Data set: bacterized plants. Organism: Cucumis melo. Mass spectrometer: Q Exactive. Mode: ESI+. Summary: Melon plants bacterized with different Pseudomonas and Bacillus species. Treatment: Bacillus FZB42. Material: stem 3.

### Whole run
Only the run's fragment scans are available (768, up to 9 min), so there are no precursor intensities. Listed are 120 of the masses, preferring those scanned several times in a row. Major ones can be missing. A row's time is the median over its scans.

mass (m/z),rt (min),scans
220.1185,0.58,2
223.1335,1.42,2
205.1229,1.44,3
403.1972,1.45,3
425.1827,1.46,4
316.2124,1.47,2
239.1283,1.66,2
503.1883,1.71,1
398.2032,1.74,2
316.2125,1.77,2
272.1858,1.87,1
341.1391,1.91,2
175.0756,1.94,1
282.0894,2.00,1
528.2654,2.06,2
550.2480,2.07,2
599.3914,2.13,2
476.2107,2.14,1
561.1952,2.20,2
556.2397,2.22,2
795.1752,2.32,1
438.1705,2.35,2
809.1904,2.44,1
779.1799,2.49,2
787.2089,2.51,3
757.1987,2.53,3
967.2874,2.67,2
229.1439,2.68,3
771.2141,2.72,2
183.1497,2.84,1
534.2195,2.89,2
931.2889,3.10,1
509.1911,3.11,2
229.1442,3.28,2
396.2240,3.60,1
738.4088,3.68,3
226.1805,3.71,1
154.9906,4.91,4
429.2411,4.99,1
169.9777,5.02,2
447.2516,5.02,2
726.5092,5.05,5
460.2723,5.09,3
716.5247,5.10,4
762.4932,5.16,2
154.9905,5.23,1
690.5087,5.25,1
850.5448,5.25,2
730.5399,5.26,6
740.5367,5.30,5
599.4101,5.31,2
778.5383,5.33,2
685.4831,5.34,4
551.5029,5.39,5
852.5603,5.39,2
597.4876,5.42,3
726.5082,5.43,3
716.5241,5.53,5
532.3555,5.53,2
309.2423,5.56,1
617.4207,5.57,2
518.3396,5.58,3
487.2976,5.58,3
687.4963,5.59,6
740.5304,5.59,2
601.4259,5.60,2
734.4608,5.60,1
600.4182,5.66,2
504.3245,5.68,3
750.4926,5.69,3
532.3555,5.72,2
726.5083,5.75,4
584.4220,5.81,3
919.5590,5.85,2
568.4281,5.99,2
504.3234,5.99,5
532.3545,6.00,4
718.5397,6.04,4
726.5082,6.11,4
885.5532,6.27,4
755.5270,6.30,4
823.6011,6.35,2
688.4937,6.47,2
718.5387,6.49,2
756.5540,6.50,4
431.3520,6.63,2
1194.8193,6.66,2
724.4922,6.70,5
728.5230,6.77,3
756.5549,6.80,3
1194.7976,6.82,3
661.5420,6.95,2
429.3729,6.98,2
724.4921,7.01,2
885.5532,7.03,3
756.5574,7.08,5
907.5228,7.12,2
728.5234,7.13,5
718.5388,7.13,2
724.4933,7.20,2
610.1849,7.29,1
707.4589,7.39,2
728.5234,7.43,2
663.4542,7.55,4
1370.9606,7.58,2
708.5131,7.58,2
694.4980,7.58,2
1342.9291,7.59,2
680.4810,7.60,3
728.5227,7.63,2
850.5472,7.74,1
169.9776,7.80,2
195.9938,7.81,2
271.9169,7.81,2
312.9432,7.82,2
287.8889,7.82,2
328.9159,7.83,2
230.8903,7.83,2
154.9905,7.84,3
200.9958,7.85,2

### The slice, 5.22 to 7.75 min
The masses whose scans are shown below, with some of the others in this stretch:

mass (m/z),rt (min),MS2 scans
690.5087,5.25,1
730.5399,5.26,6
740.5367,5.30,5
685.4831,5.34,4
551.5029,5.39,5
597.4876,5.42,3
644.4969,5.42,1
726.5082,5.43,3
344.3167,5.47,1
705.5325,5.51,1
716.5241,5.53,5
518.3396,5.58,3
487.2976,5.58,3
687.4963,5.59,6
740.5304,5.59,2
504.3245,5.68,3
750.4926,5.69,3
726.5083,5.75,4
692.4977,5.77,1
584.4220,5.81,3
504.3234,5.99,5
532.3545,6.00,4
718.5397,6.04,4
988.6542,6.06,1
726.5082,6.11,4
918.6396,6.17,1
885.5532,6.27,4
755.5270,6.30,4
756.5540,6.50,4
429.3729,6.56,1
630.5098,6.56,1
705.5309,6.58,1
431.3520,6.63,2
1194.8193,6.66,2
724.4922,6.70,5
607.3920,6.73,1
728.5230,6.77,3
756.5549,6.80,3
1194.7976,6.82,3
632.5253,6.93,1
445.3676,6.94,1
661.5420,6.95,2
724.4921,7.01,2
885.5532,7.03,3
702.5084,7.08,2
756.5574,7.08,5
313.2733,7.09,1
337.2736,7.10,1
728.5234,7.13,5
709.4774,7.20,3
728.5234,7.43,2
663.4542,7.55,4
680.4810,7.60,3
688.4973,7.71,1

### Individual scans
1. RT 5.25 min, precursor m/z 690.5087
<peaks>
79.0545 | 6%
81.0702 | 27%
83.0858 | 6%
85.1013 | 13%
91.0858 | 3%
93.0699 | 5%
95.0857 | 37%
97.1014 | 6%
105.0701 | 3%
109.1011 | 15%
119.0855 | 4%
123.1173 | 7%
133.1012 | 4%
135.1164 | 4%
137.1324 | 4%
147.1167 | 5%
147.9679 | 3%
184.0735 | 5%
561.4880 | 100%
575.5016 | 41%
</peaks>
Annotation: Likely formula C37H69O8P ([M+NH4]+, ion C37H73NO8P+). Likely class: Glycerophospholipids.
Peaks:
- 561.4880 C36H65O4+
- 184.0735 C5H15NO4P+
- 147.1167 C11H15+
- 135.1164 C10H15+
- 123.1173 C9H15+
- 119.0855 C9H11+
- 109.1011 C8H13+
- 97.1014 C7H13+
- 95.0857 C7H11+
- 93.0699 C7H9+
- 85.1013 C6H13+
- 83.0858 C6H11+
- 81.0702 C6H9+
- 79.0545 C6H7+

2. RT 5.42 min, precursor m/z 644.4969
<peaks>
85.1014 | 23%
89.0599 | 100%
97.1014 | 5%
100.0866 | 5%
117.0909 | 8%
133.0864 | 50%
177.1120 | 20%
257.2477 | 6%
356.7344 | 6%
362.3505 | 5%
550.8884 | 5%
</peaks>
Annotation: [M+NH4]+ of C32H66O11; a weak lead is CCCCCCCCCCCCOCCOCCOCCOCCOCCOCCOCCOCCOCCOCCO or something close to it. Likely class: Organooxygen compounds.
Peaks:
- 257.2477 C16H33O2+
- 177.1120 C8H17O4+
- 133.0864 C6H13O3+
- 117.0909 C6H13O2+
- 97.1014 C7H13+
- 89.0599 C4H9O2+
- 85.1014 C6H13+

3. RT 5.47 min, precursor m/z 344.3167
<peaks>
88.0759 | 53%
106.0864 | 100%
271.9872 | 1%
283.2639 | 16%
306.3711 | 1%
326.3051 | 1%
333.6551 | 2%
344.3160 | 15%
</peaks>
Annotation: Likely N,N-bis(2-hydroxyethyl)hexadecanamide, CCCCCCCCCCCCCCCC(=O)N(CCO)CCO or a close isomer (C20H41NO3, [M+H]+). Likely class: Fatty Acyls.
Peaks:
- 344.3160 precursor
- 283.2639 C18H35O2+ loss of C2H7NO
- 106.0864 C4H12NO2+
- 88.0759 C4H10NO+

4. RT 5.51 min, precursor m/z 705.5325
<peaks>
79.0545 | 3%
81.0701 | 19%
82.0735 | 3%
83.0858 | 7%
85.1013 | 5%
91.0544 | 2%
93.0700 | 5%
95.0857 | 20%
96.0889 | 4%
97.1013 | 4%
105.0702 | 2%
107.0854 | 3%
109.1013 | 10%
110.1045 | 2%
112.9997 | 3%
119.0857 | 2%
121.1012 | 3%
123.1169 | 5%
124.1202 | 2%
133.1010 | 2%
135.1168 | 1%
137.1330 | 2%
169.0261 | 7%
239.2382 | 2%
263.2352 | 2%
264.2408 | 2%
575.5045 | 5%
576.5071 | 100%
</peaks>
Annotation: By mass alone: 109.1013 C8H13+, 95.0857 C7H11+, 85.1013 C6H13+, 83.0858 C6H11+, 81.0701 C6H9+. No confident formula. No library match.

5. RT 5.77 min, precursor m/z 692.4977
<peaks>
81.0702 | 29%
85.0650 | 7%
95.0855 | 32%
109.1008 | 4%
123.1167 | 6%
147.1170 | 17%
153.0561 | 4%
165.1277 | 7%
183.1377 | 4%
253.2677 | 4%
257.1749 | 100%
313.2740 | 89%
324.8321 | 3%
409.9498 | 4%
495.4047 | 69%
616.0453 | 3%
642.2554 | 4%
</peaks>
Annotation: By mass alone: 165.1277 C11H17O+, 147.1170 C11H15+, 123.1167 C9H15+, 95.0855 C7H11+, 85.0650 C5H9O+, 81.0702 C6H9+. No confident formula. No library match.

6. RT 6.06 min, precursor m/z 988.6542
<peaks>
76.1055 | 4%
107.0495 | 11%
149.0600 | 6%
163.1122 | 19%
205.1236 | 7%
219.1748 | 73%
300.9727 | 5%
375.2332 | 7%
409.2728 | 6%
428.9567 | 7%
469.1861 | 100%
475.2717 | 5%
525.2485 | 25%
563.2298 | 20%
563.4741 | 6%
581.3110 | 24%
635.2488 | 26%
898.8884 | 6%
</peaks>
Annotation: By mass alone: 163.1122 C11H15O+, 107.0495 C7H7O+. No confident formula. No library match.

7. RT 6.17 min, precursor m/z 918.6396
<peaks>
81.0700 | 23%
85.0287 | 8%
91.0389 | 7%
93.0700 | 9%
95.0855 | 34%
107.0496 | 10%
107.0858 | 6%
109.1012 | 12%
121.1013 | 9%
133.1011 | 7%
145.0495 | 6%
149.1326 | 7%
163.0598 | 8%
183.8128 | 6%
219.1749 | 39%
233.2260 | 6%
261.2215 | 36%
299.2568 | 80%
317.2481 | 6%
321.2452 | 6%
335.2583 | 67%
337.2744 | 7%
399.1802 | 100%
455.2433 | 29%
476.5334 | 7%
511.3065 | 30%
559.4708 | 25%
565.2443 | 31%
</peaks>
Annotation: By mass alone: 149.1326 C11H17+, 133.1011 C10H13+, 121.1013 C9H13+, 109.1012 C8H13+, 107.0858 C8H11+, 107.0496 C7H7O+, 95.0855 C7H11+, 93.0700 C7H9+, 91.0389 C3H7O3+, 85.0287 C4H5O2+, 81.0700 C6H9+. No confident formula. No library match.

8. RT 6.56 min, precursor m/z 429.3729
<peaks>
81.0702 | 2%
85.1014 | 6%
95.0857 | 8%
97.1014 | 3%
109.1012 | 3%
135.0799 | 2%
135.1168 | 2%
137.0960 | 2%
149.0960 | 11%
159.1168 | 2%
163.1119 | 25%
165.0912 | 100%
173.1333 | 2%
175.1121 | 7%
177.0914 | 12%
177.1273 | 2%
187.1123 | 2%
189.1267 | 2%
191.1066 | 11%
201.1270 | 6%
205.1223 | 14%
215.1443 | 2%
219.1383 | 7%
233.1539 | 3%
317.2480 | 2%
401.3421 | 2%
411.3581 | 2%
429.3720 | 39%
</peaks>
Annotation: The ion is C29H49O2+. Likely class: Prenol lipids.
Ranked candidates for C29H48O2 [M+H]+:
- Cc1c(C)c2c(c(C)c1O)CCC(C)(C=CCC(C)CCCC(C)CCCC(C)C)O2 26%
- none of these 74%
Peaks:
- 429.3720 precursor
- 219.1383 C14H19O2+
- 205.1223 C13H17O2+
- 201.1270 C14H17O+
- 191.1066 C12H15O2+
- 177.0914 C11H13O2+
- 175.1121 C12H15O+
- 165.0912 C10H13O2+
- 163.1119 C11H15O+
- 149.0960 C10H13O+
- 95.0857 C7H11+
- 85.1014 C6H13+

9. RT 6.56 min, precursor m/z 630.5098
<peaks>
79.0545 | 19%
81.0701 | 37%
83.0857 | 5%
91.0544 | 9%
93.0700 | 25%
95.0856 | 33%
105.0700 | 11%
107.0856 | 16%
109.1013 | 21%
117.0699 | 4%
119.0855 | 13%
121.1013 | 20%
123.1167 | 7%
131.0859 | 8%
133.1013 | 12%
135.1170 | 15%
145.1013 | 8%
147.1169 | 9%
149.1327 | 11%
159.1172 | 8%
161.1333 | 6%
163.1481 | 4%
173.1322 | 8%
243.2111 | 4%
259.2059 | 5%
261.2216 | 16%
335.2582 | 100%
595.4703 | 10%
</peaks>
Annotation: The fragments point to diacylglycerol: DG 18:3_18:3, C39H64O5, [M+NH4]+. Double-bond positions are not determined.
Peaks:
- 595.4703 C39H63O4+ loss of H2O + NH3
- 335.2582 C21H35O3+
- 261.2216 C18H29O+
- 259.2059 C18H27O+
- 243.2111 C18H27+
- 173.1322 C13H17+
- 163.1481 C12H19+
- 161.1333 C12H17+
- 159.1172 C12H15+
- 149.1327 C11H17+
- 147.1169 C11H15+
- 145.1013 C11H13+
- 135.1170 C10H15+
- 133.1013 C10H13+
- 131.0859 C10H11+
- 123.1167 C9H15+
- 121.1013 C9H13+
- 119.0855 C9H11+
- 117.0699 C9H9+
- 109.1013 C8H13+
- 107.0856 C8H11+
- 105.0700 C8H9+
- 95.0856 C7H11+
- 93.0700 C7H9+
- 91.0544 C7H7+
- 83.0857 C6H11+
- 81.0701 C6H9+
- 79.0545 C6H7+

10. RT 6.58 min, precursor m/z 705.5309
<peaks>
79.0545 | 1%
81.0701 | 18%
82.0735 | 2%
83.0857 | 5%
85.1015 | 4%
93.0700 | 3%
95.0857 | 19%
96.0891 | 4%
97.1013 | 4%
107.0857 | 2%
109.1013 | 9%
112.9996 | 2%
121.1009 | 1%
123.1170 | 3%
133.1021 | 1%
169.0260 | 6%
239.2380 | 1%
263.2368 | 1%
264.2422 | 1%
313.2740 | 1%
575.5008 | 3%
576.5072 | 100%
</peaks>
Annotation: Tentative composition C38H75NO8P+. The selected precursor is its M+1 isotope peak.

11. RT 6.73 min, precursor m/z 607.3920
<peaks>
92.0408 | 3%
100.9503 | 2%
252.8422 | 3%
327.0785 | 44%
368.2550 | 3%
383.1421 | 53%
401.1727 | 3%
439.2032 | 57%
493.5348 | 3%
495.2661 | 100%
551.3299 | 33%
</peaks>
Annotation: Likely formula C38H55O4P ([M+H]+, ion C38H56O4P+). Likely class: Organic phosphoric acids and derivatives.
Ranked candidates for C38H55O4P [M+H]+:
- CC(C)(C)c1ccc(OP(=O)(Oc2ccc(C(C)(C)C)cc2C(C)(C)C)Oc2ccc(C(C)(C)C)cc2C(C)(C)C)cc1 (in silico) 15%
- (2-tert-butylphenyl) bis(2,4-ditert-butylphenyl) phosphate, CC(C)(C)c1ccc(OP(=O)(Oc2ccccc2C(C)(C)C)Oc2ccc(C(C)(C)C)cc2C(C)(C)C)c(C(C)(C)C)c1 14%
- none of these 71%
Peaks:
- 551.3299 C34H48O4P+ loss of C4H8
- 495.2661 C30H40O4P+ loss of C8H16
- 439.2032 C26H32O4P+ loss of C12H24
- 383.1421 C22H24O4P+
- 327.0785 C18H16O4P+

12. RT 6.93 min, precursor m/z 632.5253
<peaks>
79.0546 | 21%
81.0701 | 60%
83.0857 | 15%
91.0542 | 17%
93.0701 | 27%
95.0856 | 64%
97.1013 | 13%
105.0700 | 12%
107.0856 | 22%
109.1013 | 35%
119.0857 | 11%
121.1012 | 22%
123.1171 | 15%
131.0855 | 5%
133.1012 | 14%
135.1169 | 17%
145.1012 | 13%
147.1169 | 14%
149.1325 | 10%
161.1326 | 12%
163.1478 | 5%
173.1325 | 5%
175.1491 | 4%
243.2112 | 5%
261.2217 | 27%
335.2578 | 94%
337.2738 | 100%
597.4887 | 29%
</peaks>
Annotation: The fragments point to diacylglycerol: DG 18:2_18:3, C39H66O5, [M+NH4]+. Double-bond positions are not determined.
Peaks:
- 597.4887 C39H65O4+ loss of H2O + NH3
- 337.2738 C21H37O3+
- 335.2578 C21H35O3+
- 261.2217 C18H29O+
- 243.2112 C18H27+
- 175.1491 C13H19+
- 173.1325 C13H17+
- 163.1478 C12H19+
- 161.1326 C12H17+
- 149.1325 C11H17+
- 147.1169 C11H15+
- 145.1012 C11H13+
- 135.1169 C10H15+
- 133.1012 C10H13+
- 131.0855 C10H11+
- 123.1171 C9H15+
- 121.1012 C9H13+
- 119.0857 C9H11+
- 109.1013 C8H13+
- 107.0856 C8H11+
- 105.0700 C8H9+
- 97.1013 C7H13+
- 95.0856 C7H11+
- 93.0701 C7H9+
- 91.0542 C7H7+
- 83.0857 C6H11+
- 81.0701 C6H9+
- 79.0546 C6H7+

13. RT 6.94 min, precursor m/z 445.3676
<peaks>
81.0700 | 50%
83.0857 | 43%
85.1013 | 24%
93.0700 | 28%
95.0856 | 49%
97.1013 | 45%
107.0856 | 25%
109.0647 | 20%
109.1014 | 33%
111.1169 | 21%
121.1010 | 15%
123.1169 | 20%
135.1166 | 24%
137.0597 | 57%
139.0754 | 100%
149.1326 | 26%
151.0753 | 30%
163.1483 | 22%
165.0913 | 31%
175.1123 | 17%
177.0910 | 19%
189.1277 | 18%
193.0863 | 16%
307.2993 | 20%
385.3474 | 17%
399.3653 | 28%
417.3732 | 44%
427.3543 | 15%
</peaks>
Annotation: The ion is C29H49O3+.
Peaks:
- 417.3732 C28H49O2+ loss of CO
- 385.3474 C27H45O+ loss of C2H4O2
- 307.2993 C21H39O+ loss of C8H10O2
- 193.0863 C11H13O3+
- 189.1277 C13H17O+
- 177.0910 C11H13O2+
- 175.1123 C12H15O+
- 165.0913 C10H13O2+
- 163.1483 C12H19+
- 151.0753 C9H11O2+
- 149.1326 C11H17+
- 139.0754 C8H11O2+
- 137.0597 C8H9O2+
- 135.1166 C10H15+
- 123.1169 C9H15+
- 121.1010 C9H13+
- 111.1169 C8H15+
- 109.1014 C8H13+
- 109.0647 C7H9O+
- 107.0856 C8H11+
- 97.1013 C7H13+
- 95.0856 C7H11+
- 93.0700 C7H9+
- 85.1013 C6H13+
- 83.0857 C6H11+
- 81.0700 C6H9+

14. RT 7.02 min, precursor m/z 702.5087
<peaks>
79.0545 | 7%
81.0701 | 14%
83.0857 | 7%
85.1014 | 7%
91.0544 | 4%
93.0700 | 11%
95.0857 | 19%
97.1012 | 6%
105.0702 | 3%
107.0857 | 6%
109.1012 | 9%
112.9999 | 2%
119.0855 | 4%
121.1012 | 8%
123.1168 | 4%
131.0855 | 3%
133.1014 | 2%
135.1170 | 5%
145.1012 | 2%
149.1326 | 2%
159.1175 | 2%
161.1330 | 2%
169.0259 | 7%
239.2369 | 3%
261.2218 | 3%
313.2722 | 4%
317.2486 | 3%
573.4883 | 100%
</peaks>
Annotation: The ion is C38H73NO8P+. Likely class: Glycerophospholipids.
Peaks:
- 573.4883 C37H65O4+
- 169.0259 C4H10O5P+
- 135.1170 C10H15+
- 121.1012 C9H13+
- 109.1012 C8H13+
- 107.0857 C8H11+
- 97.1012 C7H13+
- 95.0857 C7H11+
- 93.0700 C7H9+
- 85.1014 C6H13+
- 83.0857 C6H11+
- 81.0701 C6H9+
- 79.0545 C6H7+

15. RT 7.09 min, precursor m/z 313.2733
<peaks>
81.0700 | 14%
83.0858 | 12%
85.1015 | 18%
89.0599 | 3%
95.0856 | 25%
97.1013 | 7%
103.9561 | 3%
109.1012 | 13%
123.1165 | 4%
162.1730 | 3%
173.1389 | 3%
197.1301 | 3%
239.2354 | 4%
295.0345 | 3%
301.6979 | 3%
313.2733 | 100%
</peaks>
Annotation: Probably MG 16:0, C19H38O4, as [M+H-H2O]+.
Peaks:
- 313.2733 precursor
- 123.1165 C9H15+ loss of C10H22O3
- 109.1012 C8H13+
- 97.1013 C7H13+
- 95.0856 C7H11+
- 85.1015 C6H13+
- 83.0858 C6H11+
- 81.0700 C6H9+

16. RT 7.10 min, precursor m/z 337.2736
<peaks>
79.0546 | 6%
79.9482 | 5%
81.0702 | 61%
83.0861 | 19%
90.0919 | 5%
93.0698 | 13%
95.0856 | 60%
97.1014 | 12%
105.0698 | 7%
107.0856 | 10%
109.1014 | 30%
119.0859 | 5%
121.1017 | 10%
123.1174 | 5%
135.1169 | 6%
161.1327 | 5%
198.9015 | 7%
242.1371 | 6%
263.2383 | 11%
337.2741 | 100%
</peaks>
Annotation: Tentatively the lipid MG 18:2 (C21H38O4, [M+H-H2O]+).
Peaks:
- 337.2741 precursor
- 263.2383 C18H31O+ loss of C3H6O2
- 161.1327 C12H17+ loss of C9H20O3
- 135.1169 C10H15+
- 123.1174 C9H15+
- 121.1017 C9H13+
- 119.0859 C9H11+
- 109.1014 C8H13+
- 107.0856 C8H11+
- 105.0698 C8H9+
- 97.1014 C7H13+
- 95.0856 C7H11+
- 93.0698 C7H9+
- 83.0861 C6H11+
- 81.0702 C6H9+
- 79.0546 C6H7+

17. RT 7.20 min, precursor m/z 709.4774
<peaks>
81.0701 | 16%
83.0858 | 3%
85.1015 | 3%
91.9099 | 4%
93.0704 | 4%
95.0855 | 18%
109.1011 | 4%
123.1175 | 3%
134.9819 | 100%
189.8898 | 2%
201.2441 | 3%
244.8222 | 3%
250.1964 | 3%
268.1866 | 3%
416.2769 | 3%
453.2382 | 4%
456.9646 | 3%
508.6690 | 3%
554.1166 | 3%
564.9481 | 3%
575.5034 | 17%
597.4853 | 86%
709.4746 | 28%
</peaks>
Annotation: Likely formula C38H71O8P ([M+Na]+, ion C38H71NaO8P+). Likely class: Glycerophospholipids.
Peaks:
- 709.4746 precursor
- 453.2382 C22H39NaO6P+
- 134.9819 CH5NaO4P+
- 95.0855 C7H11+
- 81.0701 C6H9+

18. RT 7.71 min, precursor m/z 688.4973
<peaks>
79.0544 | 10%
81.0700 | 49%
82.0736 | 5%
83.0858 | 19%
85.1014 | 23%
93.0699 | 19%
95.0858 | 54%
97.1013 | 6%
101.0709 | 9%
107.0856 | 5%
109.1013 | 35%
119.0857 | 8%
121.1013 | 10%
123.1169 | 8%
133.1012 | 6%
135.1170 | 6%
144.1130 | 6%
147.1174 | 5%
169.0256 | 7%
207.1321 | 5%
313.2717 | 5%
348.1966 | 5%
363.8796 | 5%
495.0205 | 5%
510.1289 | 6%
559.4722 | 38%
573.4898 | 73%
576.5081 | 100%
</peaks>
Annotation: By mass alone: 147.1174 C11H15+, 144.1130 C6H14N3O+, 135.1170 C10H15+, 133.1012 C10H13+, 123.1169 C9H15+, 121.1013 C9H13+, 119.0857 C9H11+, 109.1013 C8H13+, 107.0856 C8H11+, 101.0709 C4H9N2O+, 97.1013 C7H13+, 95.0858 C7H11+, 93.0699 C7H9+, 85.1014 C6H13+, 83.0858 C6H11+, 81.0700 C6H9+, 79.0544 C6H7+. No confident formula. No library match.

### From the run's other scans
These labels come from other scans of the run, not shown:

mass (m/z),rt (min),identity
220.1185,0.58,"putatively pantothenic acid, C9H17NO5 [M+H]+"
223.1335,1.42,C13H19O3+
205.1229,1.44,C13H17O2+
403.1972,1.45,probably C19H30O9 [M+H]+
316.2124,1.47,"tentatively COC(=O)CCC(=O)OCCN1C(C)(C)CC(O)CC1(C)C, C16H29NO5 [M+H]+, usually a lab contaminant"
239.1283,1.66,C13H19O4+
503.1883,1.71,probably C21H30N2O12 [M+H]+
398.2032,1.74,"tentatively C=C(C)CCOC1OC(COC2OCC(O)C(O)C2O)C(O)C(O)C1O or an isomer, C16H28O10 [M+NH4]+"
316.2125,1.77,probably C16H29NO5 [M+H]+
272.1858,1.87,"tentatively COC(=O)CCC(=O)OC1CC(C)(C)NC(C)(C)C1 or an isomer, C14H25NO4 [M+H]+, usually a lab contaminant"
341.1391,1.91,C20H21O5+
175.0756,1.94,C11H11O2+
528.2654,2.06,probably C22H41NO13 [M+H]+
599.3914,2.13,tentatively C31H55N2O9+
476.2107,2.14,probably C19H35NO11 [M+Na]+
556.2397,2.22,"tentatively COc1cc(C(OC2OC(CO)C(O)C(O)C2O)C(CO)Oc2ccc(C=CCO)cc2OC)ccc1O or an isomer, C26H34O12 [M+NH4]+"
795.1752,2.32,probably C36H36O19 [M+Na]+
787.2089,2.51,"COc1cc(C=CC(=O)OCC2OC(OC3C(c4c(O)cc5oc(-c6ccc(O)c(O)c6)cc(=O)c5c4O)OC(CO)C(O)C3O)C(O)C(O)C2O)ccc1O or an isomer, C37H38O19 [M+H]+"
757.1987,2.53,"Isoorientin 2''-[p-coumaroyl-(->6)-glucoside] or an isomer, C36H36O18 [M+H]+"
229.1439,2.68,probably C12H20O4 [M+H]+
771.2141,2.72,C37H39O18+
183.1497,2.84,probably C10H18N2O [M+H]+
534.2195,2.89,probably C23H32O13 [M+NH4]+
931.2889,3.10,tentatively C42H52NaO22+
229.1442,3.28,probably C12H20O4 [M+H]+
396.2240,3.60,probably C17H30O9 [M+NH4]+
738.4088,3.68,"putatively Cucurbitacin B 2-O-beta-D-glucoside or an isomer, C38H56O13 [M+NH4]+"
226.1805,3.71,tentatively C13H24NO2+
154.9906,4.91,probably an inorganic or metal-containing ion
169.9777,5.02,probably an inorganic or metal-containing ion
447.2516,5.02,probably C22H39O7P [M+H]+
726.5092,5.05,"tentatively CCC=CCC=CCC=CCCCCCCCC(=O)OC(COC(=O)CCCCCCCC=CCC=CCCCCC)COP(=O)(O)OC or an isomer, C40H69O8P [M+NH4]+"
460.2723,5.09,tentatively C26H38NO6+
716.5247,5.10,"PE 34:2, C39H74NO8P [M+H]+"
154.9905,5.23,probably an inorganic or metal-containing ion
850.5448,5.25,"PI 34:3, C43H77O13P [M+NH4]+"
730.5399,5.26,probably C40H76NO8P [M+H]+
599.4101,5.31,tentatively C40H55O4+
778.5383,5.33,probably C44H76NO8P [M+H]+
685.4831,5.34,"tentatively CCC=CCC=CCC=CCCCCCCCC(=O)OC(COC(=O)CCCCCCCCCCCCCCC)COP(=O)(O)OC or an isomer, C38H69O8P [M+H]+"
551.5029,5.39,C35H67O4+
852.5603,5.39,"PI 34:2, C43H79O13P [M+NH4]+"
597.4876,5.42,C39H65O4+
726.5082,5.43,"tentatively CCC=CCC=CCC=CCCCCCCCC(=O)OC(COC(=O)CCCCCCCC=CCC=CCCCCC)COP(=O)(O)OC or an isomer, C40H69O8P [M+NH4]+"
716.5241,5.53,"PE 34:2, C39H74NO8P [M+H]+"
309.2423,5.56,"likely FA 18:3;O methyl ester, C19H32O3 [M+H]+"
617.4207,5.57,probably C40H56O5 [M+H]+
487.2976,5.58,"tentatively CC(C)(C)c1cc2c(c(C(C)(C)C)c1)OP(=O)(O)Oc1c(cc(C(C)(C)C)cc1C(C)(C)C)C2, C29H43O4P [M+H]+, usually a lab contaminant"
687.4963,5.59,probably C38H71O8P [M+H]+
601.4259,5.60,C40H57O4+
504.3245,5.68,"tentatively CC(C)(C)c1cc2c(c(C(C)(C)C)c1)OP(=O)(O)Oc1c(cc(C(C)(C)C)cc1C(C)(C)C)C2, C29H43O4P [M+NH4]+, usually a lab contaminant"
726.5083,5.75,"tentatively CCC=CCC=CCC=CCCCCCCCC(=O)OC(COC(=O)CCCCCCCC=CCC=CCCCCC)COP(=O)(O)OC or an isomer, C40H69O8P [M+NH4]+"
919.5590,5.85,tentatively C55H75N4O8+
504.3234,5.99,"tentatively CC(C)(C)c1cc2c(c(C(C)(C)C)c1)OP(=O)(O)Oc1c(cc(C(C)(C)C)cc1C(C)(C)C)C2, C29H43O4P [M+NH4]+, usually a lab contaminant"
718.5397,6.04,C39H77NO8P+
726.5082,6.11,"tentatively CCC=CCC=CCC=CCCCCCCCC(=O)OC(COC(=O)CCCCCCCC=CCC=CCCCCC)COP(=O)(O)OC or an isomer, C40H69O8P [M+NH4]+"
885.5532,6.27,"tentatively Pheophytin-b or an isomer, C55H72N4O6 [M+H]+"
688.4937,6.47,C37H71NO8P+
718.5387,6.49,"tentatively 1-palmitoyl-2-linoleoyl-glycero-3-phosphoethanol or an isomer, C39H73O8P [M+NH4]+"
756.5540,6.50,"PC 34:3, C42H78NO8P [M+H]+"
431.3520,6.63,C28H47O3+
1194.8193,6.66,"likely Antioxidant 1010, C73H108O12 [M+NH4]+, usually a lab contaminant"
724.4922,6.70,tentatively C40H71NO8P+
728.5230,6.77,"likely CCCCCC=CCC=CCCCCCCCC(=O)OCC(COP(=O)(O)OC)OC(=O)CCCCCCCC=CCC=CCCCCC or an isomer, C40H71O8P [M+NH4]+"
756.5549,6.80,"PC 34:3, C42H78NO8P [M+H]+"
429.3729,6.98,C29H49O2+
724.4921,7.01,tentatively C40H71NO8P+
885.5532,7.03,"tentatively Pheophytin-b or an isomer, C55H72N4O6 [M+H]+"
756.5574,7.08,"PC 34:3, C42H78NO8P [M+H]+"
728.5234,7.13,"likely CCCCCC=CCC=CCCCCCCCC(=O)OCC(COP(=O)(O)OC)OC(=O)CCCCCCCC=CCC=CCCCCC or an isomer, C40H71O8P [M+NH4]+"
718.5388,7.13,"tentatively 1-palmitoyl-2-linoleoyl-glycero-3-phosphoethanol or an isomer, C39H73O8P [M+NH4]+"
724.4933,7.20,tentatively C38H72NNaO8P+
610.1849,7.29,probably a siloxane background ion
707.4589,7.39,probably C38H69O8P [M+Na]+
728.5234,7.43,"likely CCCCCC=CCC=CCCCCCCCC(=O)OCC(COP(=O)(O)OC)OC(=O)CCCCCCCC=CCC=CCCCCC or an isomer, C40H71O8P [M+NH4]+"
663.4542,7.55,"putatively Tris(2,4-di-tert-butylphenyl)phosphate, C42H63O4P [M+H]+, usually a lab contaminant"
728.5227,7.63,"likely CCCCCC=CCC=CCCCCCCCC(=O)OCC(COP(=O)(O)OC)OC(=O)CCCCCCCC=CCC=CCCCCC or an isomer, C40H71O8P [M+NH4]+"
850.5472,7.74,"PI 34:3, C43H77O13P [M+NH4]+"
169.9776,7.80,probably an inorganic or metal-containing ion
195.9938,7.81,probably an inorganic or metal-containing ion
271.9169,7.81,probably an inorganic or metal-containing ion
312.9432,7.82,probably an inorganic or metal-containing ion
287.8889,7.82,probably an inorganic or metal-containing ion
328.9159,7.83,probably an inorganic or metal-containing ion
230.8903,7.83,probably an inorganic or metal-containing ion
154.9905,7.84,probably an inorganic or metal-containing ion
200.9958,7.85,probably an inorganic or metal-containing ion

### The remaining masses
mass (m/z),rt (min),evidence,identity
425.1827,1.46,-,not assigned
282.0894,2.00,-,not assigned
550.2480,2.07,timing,probably [M+Na]+ of the molecule that gives 528.2654 (C22H41NO13)
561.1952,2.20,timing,probably [M+Na]+ of the molecule that gives 556.2397 (C26H34O12)
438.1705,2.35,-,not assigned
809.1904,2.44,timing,probably [M+Na]+ of the molecule that gives 787.2089 (C37H38O19)
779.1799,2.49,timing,probably [M+Na]+ of the molecule that gives 757.1987 (C36H36O18)
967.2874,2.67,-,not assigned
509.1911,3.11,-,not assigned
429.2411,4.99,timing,probably [M+H-H2O]+ of the molecule that gives 447.2516 (C22H39O7P)
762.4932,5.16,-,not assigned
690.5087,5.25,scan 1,probably C37H69O8P [M+NH4]+
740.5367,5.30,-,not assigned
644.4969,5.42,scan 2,"tentatively CCCCCCCCCCCCOCCOCCOCCOCCOCCOCCOCCOCCOCCOCCO or an isomer, C32H66O11 [M+NH4]+, usually a lab contaminant"
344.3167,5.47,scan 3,"likely N,N-bis(2-hydroxyethyl)hexadecanamide or an isomer, C20H41NO3 [M+H]+, usually a lab contaminant"
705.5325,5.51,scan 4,not assigned
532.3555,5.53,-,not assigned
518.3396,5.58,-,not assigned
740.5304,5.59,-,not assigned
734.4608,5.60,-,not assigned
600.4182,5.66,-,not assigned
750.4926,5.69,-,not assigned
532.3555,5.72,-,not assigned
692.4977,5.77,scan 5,not assigned
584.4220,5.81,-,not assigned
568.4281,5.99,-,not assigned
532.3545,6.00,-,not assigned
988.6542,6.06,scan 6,not assigned
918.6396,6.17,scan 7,not assigned
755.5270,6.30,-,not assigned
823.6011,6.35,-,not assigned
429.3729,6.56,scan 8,C29H49O2+
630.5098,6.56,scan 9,"DG 18:3_18:3, C39H64O5 [M+NH4]+"
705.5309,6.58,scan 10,perhaps an isotope peak of C38H75NO8P+
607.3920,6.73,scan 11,probably C38H55O4P [M+H]+
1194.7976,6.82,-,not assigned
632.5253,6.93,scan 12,"DG 18:2_18:3, C39H66O5 [M+NH4]+"
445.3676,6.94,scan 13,C29H49O3+
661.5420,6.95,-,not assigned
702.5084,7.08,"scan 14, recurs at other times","C38H73NO8P+ (perhaps background, or a peak's tail)"
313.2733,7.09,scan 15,"likely MG 16:0, C19H38O4 [M+H-H2O]+"
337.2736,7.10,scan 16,"tentatively MG 18:2, C21H38O4 [M+H-H2O]+"
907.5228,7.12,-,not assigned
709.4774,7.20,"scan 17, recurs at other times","probably C38H71O8P [M+Na]+ (perhaps background, or a peak's tail)"
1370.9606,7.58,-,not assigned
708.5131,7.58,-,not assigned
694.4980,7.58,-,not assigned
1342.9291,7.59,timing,"probably [2M+NH4]+ of the molecule that gives 663.4542 (putatively Tris(2,4-di-tert-butylphenyl)phosphate), usually a lab contaminant"
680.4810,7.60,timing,"probably [M+NH4]+ of the molecule that gives 663.4542 (putatively Tris(2,4-di-tert-butylphenyl)phosphate), usually a lab contaminant"
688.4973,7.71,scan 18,not assigned

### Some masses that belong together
- At 2.06 min, 2 masses probably come from one molecule, C22H41NO13: 528.2654 [M+H]+ and 550.2480 [M+Na]+.
- At 2.22 min, 2 masses probably come from one molecule, tentatively COc1cc(C(OC2OC(CO)C(O)C(O)C2O)C(CO)Oc2ccc(C=CCO)cc2OC)ccc1O or an isomer (C26H34O12): 556.2397 [M+NH4]+ and 561.1952 [M+Na]+.
- At 2.51 min, 2 masses probably come from one molecule, COc1cc(C=CC(=O)OCC2OC(OC3C(c4c(O)cc5oc(-c6ccc(O)c(O)c6)cc(=O)c5c4O)OC(CO)C(O)C3O)C(O)C(O)C2O)ccc1O or an isomer (C37H38O19): 787.2089 [M+H]+ and 809.1904 [M+Na]+.
- At 2.53 min, 2 masses probably come from one molecule, Isoorientin 2''-[p-coumaroyl-(->6)-glucoside] or an isomer (C36H36O18): 757.1987 [M+H]+ and 779.1799 [M+Na]+.
- At 5.02 min, 2 masses probably come from one molecule, C22H39O7P: 447.2516 [M+H]+ and 429.2411 [M+H-H2O]+.
- At 7.55 min, 3 masses probably come from one molecule, putatively Tris(2,4-di-tert-butylphenyl)phosphate (C42H63O4P), usually a lab contaminant: 663.4542 [M+H]+, 680.4810 [M+NH4]+ and 1342.9291 [2M+NH4]+.